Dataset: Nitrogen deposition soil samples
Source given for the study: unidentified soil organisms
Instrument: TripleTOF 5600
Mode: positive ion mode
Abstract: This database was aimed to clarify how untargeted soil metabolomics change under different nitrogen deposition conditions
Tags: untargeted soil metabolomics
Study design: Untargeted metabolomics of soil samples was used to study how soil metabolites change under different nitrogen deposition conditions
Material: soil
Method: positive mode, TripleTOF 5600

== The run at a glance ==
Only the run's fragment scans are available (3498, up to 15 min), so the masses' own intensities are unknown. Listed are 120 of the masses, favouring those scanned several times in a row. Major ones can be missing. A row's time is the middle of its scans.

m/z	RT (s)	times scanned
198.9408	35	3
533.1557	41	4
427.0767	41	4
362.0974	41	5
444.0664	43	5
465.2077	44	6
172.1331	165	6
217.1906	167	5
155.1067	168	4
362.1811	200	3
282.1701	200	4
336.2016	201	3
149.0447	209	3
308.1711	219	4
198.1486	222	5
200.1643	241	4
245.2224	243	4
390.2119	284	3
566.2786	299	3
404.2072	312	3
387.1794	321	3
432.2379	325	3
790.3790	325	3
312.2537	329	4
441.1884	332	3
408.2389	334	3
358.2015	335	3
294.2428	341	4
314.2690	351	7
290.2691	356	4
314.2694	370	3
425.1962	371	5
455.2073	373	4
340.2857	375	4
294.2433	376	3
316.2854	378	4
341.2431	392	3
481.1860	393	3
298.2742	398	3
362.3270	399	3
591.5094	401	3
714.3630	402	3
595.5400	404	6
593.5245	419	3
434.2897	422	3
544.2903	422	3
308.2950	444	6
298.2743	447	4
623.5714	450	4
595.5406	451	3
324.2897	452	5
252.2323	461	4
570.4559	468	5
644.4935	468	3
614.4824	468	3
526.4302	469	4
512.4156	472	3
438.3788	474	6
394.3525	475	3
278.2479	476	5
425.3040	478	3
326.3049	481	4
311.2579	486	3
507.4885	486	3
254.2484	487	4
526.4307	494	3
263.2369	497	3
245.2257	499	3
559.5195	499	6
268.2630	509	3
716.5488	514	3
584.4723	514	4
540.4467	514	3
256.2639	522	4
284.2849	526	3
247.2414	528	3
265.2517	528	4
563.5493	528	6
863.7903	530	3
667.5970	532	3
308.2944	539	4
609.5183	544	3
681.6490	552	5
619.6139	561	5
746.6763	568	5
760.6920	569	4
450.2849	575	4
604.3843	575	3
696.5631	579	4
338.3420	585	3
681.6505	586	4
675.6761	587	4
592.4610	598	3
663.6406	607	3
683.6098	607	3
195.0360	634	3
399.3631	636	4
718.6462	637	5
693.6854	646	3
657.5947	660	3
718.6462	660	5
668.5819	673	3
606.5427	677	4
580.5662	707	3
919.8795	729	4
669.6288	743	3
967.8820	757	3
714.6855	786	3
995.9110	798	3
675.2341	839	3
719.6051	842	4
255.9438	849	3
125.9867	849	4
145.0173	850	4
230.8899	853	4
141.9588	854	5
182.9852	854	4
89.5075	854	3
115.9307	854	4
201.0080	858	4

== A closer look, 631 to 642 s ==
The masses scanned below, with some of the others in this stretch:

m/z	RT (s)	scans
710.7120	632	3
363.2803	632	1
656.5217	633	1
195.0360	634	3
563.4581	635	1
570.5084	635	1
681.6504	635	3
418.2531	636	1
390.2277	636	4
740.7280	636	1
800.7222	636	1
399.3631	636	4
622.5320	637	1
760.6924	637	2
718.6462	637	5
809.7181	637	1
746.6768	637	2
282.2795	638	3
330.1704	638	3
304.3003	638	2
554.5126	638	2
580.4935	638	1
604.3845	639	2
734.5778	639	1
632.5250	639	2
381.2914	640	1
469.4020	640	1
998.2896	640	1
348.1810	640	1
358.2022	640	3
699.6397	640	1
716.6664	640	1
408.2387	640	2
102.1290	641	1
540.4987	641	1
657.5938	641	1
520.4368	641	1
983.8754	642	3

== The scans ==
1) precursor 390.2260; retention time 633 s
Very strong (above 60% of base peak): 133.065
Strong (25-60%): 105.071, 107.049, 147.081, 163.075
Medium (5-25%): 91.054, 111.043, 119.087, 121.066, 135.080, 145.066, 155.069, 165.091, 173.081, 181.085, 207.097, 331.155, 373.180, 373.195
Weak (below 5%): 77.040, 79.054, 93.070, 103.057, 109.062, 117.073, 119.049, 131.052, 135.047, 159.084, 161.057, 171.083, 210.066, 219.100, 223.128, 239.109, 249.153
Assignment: Ion formula C22H32NO5+; adduct and structure open. Confidence 0.99.

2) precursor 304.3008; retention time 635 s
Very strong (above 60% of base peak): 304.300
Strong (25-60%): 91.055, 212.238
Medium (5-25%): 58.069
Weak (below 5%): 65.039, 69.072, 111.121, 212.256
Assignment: [M]+ of C21H38N: Benzododecinium, CCCCCCCCCCCC[N+](C)(C)Cc1ccccc1, or an isomer much like it. Confidence 0.94.
Chance of each structure for C21H38N [M]+:
  47% Benzododecinium, CCCCCCCCCCCC[N+](C)(C)Cc1ccccc1
  53% other

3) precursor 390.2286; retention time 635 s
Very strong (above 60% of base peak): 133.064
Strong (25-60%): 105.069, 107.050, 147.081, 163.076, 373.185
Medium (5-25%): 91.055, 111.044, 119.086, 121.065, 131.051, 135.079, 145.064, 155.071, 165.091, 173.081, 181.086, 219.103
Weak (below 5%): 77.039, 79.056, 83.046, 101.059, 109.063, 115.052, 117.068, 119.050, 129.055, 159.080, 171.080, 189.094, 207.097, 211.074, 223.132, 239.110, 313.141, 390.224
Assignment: Ion formula C22H32NO5+; adduct and structure open. Confidence 0.99.

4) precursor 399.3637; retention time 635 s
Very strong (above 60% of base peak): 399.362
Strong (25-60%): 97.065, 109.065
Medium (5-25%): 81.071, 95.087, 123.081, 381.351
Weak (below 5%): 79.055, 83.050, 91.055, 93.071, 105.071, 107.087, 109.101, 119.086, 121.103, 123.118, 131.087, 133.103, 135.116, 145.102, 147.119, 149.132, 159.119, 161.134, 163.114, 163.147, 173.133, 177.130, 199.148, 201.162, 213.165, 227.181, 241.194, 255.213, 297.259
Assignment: Ion formula C28H47O+; adduct and structure open. Confidence 1.00.

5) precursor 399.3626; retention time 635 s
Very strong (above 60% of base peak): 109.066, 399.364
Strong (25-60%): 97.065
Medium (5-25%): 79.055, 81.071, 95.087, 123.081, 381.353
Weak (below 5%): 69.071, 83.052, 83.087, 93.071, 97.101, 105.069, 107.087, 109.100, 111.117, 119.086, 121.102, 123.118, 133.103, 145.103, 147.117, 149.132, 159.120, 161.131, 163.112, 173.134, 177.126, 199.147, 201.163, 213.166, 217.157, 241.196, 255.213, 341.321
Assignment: Ion formula C28H47O+; adduct and structure open. Confidence 1.00.

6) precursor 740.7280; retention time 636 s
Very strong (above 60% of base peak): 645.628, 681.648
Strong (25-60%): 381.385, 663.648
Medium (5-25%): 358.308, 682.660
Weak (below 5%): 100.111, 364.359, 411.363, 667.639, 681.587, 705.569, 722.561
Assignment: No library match. Formula candidates: C50H94NO2+, score 0.82. If right, neutral C50H90O2, [M+NH4]+.

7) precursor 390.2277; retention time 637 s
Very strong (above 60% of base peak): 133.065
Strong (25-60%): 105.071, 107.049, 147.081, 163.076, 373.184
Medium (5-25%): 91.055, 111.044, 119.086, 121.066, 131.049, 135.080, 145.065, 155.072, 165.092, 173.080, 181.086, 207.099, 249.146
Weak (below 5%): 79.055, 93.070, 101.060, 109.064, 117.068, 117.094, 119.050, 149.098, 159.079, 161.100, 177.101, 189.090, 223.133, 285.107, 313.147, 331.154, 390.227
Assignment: Ion formula C22H32NO5+; adduct and structure open. Confidence 0.99.

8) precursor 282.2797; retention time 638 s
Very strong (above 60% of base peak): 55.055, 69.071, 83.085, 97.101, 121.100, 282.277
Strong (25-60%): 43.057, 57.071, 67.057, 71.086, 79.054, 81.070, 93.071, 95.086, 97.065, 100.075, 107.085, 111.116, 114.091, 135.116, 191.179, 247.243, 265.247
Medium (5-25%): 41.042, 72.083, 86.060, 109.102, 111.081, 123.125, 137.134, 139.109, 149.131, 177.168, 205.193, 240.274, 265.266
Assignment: Ion formula C18H36NO+; adduct and structure open. Possibly formed in the source. Confidence 1.00.

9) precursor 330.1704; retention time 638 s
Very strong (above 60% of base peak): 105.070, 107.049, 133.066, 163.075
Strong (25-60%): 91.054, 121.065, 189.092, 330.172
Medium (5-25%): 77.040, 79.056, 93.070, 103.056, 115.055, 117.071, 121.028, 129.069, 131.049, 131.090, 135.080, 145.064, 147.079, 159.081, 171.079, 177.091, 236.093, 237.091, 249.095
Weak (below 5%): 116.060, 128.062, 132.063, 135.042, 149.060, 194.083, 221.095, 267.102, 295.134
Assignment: C19H20O4, [M+NH4]+: 2,2`-{Methylenebis[(4,1-phenylene)oxymethylene]}bis(oxirane) or an isomer (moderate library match). c1cc(OCC2CO2)ccc1Cc1ccc(OCC2CO2)cc1

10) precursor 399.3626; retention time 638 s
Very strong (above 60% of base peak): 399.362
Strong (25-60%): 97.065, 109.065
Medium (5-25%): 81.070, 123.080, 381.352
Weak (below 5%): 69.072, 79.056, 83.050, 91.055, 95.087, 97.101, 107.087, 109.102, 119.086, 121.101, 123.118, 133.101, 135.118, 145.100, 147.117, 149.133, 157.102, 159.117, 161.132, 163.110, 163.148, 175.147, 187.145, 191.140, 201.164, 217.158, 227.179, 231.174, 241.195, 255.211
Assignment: Ion formula C28H47O+; adduct and structure open. Confidence 1.00.

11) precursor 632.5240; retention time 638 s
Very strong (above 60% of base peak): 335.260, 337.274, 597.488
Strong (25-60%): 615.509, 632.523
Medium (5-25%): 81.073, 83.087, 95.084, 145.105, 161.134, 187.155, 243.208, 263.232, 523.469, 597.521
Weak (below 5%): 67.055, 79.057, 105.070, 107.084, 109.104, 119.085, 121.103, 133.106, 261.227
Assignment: DG 18:2_18:3, C39H66O5, [M+NH4]+; diacylglycerol by its class-specific fragments.

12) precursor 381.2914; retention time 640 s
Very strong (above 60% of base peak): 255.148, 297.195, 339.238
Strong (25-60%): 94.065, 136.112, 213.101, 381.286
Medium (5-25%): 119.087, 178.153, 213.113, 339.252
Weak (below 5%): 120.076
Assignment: [M+H]+ of C25H36N2O; a weak lead is 1,3-bis[2,6-di(propan-2-yl)phenyl]urea, CC(C)c1cccc(C(C)C)c1NC(=O)Nc1c(C(C)C)cccc1C(C)C or something close to it. Confidence 0.52.
Chance of each structure for C25H36N2O [M+H]+:
  37% 1,3-bis[2,6-di(propan-2-yl)phenyl]urea, CC(C)c1cccc(C(C)C)c1NC(=O)Nc1c(C(C)C)cccc1C(C)C
  63% other

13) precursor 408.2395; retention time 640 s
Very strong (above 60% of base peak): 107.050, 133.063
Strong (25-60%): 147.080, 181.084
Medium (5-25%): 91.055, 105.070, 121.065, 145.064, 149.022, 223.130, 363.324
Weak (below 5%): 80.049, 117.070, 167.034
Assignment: Likely formula C22H30O6 ([M+NH4]+, ion C22H34NO6+). Confidence 0.99.

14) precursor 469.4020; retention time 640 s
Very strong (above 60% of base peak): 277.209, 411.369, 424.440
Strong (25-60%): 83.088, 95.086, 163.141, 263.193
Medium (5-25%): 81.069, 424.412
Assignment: Tentative composition C32H53O2+. Another ion of the same compound would help confirm this.

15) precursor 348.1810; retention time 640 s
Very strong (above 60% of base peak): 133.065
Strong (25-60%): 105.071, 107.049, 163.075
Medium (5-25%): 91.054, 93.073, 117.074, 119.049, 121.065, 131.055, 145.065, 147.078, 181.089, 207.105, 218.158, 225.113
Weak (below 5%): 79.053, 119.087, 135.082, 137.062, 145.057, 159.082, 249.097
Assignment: Ion formula C19H26NO5+; adduct and structure open. Confidence 1.00.

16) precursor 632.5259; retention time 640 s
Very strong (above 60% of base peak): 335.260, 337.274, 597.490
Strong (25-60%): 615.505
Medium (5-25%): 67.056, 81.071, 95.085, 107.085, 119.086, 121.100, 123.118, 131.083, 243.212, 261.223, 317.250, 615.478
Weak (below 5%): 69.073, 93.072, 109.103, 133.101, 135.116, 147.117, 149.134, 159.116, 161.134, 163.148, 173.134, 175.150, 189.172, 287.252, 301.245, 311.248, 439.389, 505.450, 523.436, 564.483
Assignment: The fragments point to diacylglycerol: DG 18:2_18:3, C39H66O5, [M+NH4]+.

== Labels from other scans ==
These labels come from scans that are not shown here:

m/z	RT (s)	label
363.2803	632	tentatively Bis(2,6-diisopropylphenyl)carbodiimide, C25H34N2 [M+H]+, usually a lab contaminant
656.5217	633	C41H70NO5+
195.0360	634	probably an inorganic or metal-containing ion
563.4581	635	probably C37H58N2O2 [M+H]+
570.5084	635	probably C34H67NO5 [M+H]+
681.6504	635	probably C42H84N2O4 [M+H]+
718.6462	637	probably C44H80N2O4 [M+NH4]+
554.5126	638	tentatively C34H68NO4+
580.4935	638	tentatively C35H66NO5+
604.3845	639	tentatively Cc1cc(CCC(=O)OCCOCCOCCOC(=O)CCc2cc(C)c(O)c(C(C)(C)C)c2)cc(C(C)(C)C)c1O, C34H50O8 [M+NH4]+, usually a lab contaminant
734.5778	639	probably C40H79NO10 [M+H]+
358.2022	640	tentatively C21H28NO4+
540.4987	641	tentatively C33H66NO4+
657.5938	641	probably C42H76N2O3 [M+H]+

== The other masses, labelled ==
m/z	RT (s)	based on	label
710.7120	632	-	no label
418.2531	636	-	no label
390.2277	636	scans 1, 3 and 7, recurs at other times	C22H32NO5+ (perhaps background, or a peak's tail)
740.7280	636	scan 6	no label
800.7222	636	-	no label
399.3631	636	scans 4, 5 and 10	C28H47O+
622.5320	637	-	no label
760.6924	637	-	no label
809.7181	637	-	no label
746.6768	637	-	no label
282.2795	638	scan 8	C18H36NO+
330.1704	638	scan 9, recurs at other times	tentatively 2,2`-{Methylenebis[(4,1-phenylene)oxymethylene]}bis(oxirane) or an isomer, C19H20O4 [M+NH4]+, usually a lab contaminant (perhaps background, or a peak's tail)
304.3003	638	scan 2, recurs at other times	Benzododecinium or an isomer, C21H38N [M]+, usually a lab contaminant (perhaps background, or a peak's tail)
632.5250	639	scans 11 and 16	DG 18:2_18:3, C39H66O5 [M+NH4]+
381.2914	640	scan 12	tentatively 1,3-bis[2,6-di(propan-2-yl)phenyl]urea or an isomer, C25H36N2O [M+H]+, usually a lab contaminant
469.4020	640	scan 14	tentatively C32H53O2+
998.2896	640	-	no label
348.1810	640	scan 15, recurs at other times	C19H26NO5+ (perhaps background, or a peak's tail)
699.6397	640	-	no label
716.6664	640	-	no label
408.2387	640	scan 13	probably C22H30O6 [M+NH4]+
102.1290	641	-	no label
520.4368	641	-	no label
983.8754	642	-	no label